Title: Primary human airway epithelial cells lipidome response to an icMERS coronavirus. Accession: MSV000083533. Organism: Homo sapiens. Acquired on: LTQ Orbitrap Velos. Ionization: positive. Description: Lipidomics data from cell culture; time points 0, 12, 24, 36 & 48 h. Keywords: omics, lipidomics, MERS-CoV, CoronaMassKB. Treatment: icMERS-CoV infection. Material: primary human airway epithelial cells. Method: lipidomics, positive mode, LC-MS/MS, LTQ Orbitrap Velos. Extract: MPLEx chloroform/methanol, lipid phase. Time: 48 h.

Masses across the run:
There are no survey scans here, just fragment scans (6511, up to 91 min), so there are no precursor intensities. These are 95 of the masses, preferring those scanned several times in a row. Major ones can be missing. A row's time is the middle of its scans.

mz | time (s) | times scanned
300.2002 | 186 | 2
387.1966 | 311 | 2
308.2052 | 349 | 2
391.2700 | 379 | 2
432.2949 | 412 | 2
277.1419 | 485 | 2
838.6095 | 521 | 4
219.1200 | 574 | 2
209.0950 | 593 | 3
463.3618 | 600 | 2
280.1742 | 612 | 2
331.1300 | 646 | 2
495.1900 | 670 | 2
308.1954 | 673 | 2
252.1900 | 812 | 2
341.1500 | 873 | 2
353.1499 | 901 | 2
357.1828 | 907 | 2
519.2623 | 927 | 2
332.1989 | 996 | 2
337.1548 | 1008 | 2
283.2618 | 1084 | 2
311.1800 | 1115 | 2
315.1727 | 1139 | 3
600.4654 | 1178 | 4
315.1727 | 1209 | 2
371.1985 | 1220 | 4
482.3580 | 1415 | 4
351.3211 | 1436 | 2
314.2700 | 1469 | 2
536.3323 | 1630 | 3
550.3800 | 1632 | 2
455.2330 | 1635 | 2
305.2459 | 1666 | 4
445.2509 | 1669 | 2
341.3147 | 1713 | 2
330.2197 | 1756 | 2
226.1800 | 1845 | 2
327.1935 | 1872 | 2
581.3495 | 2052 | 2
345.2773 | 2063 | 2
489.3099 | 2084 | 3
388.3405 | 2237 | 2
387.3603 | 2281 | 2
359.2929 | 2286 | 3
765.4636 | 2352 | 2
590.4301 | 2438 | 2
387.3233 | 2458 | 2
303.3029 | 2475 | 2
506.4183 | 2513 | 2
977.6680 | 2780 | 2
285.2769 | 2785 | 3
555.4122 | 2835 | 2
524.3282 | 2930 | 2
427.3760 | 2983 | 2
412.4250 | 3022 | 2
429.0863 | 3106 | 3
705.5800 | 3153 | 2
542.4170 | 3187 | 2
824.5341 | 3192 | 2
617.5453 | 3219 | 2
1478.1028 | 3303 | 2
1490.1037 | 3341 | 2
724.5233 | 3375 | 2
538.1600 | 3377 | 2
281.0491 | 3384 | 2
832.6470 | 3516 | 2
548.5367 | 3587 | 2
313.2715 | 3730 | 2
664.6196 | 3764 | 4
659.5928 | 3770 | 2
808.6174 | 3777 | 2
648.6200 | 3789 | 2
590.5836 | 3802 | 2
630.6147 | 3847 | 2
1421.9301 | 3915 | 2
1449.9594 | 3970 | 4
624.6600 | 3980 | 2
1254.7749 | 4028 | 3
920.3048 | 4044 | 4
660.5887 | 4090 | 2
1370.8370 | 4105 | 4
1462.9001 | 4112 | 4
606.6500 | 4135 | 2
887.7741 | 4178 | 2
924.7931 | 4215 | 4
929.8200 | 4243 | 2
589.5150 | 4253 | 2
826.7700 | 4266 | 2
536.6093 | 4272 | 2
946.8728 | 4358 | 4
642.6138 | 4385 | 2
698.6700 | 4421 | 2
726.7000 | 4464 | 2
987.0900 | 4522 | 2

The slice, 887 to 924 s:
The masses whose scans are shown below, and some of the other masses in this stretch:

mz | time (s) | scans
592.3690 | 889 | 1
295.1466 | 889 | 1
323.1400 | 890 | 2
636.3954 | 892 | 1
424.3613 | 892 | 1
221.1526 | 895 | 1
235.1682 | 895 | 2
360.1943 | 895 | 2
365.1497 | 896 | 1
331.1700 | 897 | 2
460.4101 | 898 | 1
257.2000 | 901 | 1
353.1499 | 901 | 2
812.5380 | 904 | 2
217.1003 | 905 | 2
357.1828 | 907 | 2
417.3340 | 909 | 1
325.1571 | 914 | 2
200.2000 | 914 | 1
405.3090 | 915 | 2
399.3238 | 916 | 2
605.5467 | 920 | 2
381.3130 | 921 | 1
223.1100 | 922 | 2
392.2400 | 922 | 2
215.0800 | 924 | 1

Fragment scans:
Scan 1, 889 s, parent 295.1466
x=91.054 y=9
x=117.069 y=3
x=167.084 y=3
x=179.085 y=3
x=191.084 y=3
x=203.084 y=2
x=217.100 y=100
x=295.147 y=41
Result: Tentative composition C23H19+. Estimated probability 0.77.
Annotated peaks:
  295.147 precursor
  217.100 C17H13+ (loss of C6H6)
  91.054 C7H7+

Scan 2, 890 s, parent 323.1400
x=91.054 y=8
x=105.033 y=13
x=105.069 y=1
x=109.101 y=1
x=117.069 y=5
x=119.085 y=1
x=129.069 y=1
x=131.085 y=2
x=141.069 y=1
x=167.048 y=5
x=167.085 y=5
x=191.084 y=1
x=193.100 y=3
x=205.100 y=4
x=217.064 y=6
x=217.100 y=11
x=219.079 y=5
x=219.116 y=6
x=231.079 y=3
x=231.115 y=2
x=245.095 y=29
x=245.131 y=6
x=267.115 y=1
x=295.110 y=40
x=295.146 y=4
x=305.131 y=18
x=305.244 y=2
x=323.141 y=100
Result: Tentative composition C24H19O+. Estimated probability 0.77.
Annotated peaks:
  323.141 precursor
  305.131 C24H17+ (loss of H2O)
  295.146 C23H19+ (loss of CO)
  295.110 C22H15O+ (loss of C2H4)
  245.095 C18H13O+ (loss of C6H6)
  231.115 C18H15+ (loss of C6H4O)
  231.079 C17H11O+ (loss of C7H8)
  219.116 C17H15+
  219.079 C16H11O+
  217.100 C17H13+
  217.064 C16H9O+
  205.100 C16H13+
  193.100 C15H13+
  167.085 C13H11+
  167.048 C12H7O+
  131.085 C10H11+
  117.069 C9H9+
  105.033 C7H5O+
  91.054 C7H7+

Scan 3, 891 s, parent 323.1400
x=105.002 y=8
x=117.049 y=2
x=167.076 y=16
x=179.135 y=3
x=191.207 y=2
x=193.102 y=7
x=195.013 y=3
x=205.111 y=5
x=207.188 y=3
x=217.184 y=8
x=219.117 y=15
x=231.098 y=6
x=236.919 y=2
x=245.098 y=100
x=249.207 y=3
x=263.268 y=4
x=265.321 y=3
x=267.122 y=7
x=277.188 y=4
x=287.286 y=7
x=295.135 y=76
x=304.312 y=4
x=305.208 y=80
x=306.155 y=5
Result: Tentative composition C24H19O+. This scan alone may not settle the call. Much of the strong signal is not assigned to this ion.

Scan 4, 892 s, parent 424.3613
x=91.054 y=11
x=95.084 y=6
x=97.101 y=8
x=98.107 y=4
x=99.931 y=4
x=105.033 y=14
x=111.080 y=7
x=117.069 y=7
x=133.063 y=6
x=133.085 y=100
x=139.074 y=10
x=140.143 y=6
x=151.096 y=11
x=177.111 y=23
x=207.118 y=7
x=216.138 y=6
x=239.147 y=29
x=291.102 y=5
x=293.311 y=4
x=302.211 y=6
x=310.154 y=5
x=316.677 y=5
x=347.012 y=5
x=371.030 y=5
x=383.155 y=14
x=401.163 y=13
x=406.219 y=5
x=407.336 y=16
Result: Neutral losses: NH3 to 407.336. Small ions: 140.143 C9H18N+, 117.069 C9H9+, 111.080 C7H11O+, 97.101 C7H13+, 95.084 C7H11+, 91.054 C7H7+.

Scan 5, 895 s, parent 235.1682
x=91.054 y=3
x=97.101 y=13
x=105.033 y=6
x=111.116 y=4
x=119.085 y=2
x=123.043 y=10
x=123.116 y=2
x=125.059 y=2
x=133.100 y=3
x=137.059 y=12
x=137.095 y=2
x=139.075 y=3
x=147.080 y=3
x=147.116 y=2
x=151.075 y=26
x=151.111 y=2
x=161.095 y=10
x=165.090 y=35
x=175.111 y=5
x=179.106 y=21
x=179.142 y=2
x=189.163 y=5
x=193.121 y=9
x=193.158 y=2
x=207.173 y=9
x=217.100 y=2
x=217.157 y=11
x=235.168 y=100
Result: Ion formula C15H23O2+; adduct and structure open. Estimated probability 1.00.
Annotated peaks:
  235.168 precursor
  217.157 C15H21O+ (loss of H2O)
  207.173 C14H23O+ (loss of CO)
  193.158 C13H21O+ (loss of C2H2O)
  193.121 C12H17O2+ (loss of C3H6)
  189.163 C14H21+ (loss of CH2O2)
  179.142 C12H19O+ (loss of C3H4O)
  179.106 C11H15O2+ (loss of C4H8)
  175.111 C12H15O+ (loss of C3H8O)
  165.090 C10H13O2+ (loss of C5H10)
  161.095 C11H13O+ (loss of C4H10O)
  151.111 C10H15O+ (loss of C5H8O)
  151.075 C9H11O2+ (loss of C6H12)
  147.116 C11H15+ (loss of C4H8O2)
  147.080 C10H11O+ (loss of C5H12O)
  139.075 C8H11O2+ (loss of C7H12)
  137.095 C9H13O+ (loss of C6H10O)
  137.059 C8H9O2+ (loss of C7H14)
  133.100 C10H13+
  125.059 C7H9O2+
  123.116 C9H15+
  123.043 C7H7O2+
  119.085 C9H11+
  111.116 C8H15+
  105.033 C7H5O+
  97.101 C7H13+
  91.054 C7H7+

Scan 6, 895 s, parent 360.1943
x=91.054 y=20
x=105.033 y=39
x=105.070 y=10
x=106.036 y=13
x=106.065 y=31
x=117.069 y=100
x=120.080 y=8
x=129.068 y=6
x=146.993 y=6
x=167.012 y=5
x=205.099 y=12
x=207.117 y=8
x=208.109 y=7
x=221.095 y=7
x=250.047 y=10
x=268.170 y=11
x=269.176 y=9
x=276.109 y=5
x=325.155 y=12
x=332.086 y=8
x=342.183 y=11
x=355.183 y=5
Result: C24H26NO2+; most likely C24H25NO2 as [M+H]+. No structure assigned. Estimated probability 0.74.
Annotated peaks:
  342.183 C24H24NO+ (loss of H2O)
  325.155 C24H21O+ (loss of H2O + NH3)
  268.170 C18H22NO+ (loss of C6H4O)
  221.095 C16H13O+
  205.099 C16H13+
  120.080 C8H10N+
  117.069 C9H9+
  106.065 C7H8N+
  105.070 C8H9+
  105.033 C7H5O+
  91.054 C7H7+

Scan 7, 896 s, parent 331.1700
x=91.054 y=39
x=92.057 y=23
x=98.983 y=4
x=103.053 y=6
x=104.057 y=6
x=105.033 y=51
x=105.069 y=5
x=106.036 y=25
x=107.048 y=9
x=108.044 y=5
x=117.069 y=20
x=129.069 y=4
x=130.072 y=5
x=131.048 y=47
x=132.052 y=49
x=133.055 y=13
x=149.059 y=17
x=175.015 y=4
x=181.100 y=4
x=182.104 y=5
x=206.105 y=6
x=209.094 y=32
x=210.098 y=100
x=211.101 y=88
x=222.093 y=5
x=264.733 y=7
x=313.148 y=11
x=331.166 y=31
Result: Small ions: 117.069 C9H9+, 108.044 C6H6NO+, 103.053 C8H7+, 91.054 C7H7+. Possible markers: 91.054 (benzyl or tropylium).

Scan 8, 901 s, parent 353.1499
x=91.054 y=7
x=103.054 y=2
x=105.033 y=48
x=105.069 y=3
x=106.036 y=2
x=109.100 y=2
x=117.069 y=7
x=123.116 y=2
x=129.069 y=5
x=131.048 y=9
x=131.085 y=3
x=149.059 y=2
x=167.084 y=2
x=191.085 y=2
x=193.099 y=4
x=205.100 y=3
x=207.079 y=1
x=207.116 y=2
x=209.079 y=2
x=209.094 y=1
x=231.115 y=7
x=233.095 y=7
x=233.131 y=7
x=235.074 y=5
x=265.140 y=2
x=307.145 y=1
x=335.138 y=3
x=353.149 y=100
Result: Formula candidates: C17H25N2O4S+ 0.52; C25H21O2+ 0.44. Top candidate: [M+H]+ of C17H24N2O4S. Under C17H25N2O4S+: fragment formulas: 335.138 C17H23N2O3S+, 235.074 C8H15N2O4S+, 233.131 C10H21N2O2S+, 233.095 C9H17N2O3S+, 231.115 C10H19N2O2S+, 131.085 C10H11+, 131.048 C9H7O+, 129.069 C10H9+, 117.069 C9H9+, 105.069 C8H9+, 105.033 C7H5O+, 91.054 C7H7+.

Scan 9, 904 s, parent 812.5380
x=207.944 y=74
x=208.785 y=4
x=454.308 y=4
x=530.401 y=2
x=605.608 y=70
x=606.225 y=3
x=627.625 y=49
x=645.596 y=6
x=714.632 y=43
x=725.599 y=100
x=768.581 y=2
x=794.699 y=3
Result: Tentative composition C44H79NO10P+. Much of the strong signal is not assigned to this ion.

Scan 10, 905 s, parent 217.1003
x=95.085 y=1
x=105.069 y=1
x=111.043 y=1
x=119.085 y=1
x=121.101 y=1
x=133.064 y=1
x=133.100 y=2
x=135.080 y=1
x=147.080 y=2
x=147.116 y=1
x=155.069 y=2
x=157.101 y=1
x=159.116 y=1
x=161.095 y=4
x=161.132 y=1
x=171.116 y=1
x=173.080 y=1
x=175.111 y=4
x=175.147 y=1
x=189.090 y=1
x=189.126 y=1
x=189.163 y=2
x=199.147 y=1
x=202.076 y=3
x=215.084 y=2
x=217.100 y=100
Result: Small ions: 121.101 C9H13+, 95.085 C7H11+.

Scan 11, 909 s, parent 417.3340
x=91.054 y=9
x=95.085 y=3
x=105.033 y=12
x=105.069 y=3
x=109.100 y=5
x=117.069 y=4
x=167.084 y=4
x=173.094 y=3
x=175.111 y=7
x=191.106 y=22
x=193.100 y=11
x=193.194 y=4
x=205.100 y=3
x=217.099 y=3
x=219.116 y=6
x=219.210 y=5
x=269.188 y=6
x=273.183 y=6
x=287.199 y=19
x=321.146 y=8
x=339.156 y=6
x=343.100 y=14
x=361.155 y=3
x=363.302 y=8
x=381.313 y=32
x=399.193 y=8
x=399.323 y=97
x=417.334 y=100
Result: Ion formula C27H45O3+; adduct and structure open. Estimated probability 1.00. Class: Steroids and steroid derivatives.
Annotated peaks:
  417.334 precursor
  399.323 C27H43O2+ (loss of H2O)
  381.313 C27H41O+ (loss of 2 H2O)
  363.302 C27H39+ (loss of 3 H2O)
  287.199 C19H27O2+
  273.183 C18H25O2+
  219.210 C16H27+
  193.194 C14H25+
  193.100 C15H13+
  191.106 C12H15O2+
  175.111 C12H15O+
  167.084 C13H11+
  117.069 C9H9+
  109.100 C8H13+
  105.033 C7H5O+
  91.054 C7H7+

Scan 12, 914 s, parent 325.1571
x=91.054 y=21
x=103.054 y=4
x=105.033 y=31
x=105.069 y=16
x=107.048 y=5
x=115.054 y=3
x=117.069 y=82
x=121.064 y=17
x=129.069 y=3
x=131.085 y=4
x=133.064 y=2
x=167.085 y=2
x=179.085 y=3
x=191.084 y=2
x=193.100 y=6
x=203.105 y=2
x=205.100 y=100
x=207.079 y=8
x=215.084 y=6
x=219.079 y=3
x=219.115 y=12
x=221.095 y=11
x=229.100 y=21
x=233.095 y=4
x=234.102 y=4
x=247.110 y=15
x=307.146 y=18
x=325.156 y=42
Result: Ion formula C24H21O+; adduct and structure open. Estimated probability 0.95.
Annotated peaks:
  325.156 precursor
  307.146 C24H19+ (loss of H2O)
  247.110 C18H15O+ (loss of C6H6)
  229.100 C18H13+ (loss of C6H8O)
  221.095 C16H13O+
  219.115 C17H15+
  215.084 C17H11+
  207.079 C15H11O+
  205.100 C16H13+
  193.100 C15H13+
  121.064 C8H9O+
  117.069 C9H9+
  107.048 C7H7O+
  105.069 C8H9+
  105.033 C7H5O+
  91.054 C7H7+

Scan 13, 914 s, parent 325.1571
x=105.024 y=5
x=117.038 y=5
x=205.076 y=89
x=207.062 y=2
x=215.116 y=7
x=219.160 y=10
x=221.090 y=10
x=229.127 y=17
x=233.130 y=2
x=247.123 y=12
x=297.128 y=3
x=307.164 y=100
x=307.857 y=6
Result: Ion formula C24H21O+; adduct and structure open. This scan alone may not settle the call. Much of the strong signal is not assigned to this ion.

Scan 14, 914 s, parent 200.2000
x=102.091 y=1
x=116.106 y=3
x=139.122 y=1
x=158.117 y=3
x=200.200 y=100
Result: C12H26NO+; most likely C12H25NO as [M+H]+. No structure assigned.

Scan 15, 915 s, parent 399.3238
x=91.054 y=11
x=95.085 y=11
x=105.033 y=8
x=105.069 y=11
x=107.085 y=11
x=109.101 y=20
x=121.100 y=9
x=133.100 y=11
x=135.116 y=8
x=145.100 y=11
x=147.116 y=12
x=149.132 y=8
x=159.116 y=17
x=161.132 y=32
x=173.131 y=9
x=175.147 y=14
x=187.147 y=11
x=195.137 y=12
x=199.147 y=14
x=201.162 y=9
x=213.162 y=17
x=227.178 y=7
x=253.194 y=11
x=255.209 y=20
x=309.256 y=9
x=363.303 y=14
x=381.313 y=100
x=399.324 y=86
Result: Ion formula C27H43O2+; adduct and structure open. Estimated probability 0.99. Class: Steroids and steroid derivatives.
Annotated peaks:
  399.324 precursor
  381.313 C27H41O+ (loss of H2O)
  363.303 C27H39+ (loss of 2 H2O)
  309.256 C23H33+ (loss of C4H10O2)
  255.209 C19H27+
  253.194 C19H25+
  227.178 C17H23+
  213.162 C16H21+
  201.162 C15H21+
  199.147 C15H19+
  195.137 C12H19O2+
  187.147 C14H19+
  175.147 C13H19+
  173.131 C13H17+
  161.132 C12H17+
  159.116 C12H15+
  149.132 C11H17+
  147.116 C11H15+
  145.100 C11H13+
  135.116 C10H15+
  133.100 C10H13+
  121.100 C9H13+
  109.101 C8H13+
  107.085 C8H11+
  105.069 C8H9+
  105.033 C7H5O+
  95.085 C7H11+
  91.054 C7H7+

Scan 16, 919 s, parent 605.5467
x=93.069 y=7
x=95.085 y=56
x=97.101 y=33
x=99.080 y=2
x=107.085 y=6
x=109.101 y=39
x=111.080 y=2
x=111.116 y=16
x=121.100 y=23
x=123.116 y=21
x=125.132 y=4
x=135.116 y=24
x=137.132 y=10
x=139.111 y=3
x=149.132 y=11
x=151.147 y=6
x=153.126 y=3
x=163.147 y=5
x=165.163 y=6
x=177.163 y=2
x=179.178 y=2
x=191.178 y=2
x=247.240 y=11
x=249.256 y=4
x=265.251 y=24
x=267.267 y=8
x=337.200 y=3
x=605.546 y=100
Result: C39H73O4+; most likely C39H74O5 as [M+H-H2O]+. No structure assigned. Estimated probability 0.95. Class: Glycerolipids.
Annotated peaks:
  605.546 precursor
  267.267 C18H35O+
  265.251 C18H33O+
  249.256 C18H33+
  247.240 C18H31+
  165.163 C12H21+
  163.147 C12H19+
  153.126 C10H17O+
  151.147 C11H19+
  149.132 C11H17+
  139.111 C9H15O+
  137.132 C10H17+
  135.116 C10H15+
  125.132 C9H17+
  123.116 C9H15+
  121.100 C9H13+
  111.116 C8H15+
  111.080 C7H11O+
  109.101 C8H13+
  107.085 C8H11+
  97.101 C7H13+
  95.085 C7H11+
  93.069 C7H9+

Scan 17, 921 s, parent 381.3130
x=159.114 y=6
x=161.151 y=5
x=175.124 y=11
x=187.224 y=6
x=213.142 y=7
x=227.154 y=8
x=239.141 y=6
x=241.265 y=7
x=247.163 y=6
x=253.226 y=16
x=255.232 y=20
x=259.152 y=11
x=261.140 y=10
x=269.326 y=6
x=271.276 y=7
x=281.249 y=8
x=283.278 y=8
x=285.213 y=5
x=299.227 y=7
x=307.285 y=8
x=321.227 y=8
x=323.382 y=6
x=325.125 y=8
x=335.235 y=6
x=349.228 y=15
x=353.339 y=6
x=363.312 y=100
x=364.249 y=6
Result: Tentative composition C27H41O+. This ion alone may not settle the call. Much of the strong signal is not assigned to this ion.

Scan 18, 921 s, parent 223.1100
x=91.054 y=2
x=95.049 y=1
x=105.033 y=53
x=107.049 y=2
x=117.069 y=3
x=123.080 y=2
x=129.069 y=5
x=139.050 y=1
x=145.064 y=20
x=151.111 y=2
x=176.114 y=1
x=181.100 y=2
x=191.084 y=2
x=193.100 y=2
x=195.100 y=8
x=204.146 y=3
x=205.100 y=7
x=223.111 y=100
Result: Ion formula C16H15O+; adduct and structure open. Estimated probability 0.90.
Annotated peaks:
  223.111 precursor
  205.100 C16H13+ (loss of H2O)
  181.100 C14H13+ (loss of C2H2O)
  145.064 C10H9O+ (loss of C6H6)
  129.069 C10H9+ (loss of C6H6O)
  117.069 C9H9+
  105.033 C7H5O+
  91.054 C7H7+

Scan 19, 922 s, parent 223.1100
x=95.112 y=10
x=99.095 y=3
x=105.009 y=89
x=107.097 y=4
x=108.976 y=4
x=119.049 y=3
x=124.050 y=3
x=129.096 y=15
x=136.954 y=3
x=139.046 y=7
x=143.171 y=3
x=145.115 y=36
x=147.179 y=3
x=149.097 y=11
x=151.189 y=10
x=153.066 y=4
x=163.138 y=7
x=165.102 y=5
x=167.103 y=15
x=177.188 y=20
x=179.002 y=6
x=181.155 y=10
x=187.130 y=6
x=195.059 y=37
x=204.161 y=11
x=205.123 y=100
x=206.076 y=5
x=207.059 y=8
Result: Tentative composition C16H15O+. This scan alone may not settle the call. Much of the strong signal is not assigned to this ion.

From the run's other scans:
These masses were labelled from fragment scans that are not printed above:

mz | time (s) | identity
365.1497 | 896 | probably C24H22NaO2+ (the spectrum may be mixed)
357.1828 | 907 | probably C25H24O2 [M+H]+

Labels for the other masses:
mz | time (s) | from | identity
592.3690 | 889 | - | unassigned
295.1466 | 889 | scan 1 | tentatively C23H19+
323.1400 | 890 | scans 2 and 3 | tentatively C24H19O+
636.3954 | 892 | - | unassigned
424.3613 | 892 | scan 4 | unassigned
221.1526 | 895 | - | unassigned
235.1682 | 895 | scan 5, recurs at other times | C15H23O2+ (perhaps background, or a peak's tail)
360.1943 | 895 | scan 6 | probably C24H25NO2 [M+H]+
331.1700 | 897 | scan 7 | unassigned
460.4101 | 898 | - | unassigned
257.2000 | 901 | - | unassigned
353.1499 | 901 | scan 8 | unassigned
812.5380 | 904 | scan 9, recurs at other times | tentatively C44H79NO10P+ (the spectrum may be mixed) (perhaps background, or a peak's tail)
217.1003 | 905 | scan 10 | unassigned
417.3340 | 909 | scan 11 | C27H45O3+
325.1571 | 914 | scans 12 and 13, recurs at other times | C24H21O+ (perhaps background, or a peak's tail)
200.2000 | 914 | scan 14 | probably C12H25NO [M+H]+
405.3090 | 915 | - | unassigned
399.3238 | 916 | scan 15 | C27H43O2+
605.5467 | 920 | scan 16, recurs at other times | probably C39H74O5 [M+H-H2O]+ (perhaps background, or a peak's tail)
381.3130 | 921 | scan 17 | tentatively C27H41O+ (the spectrum may be mixed)
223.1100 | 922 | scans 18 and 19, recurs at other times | C16H15O+ (perhaps background, or a peak's tail)
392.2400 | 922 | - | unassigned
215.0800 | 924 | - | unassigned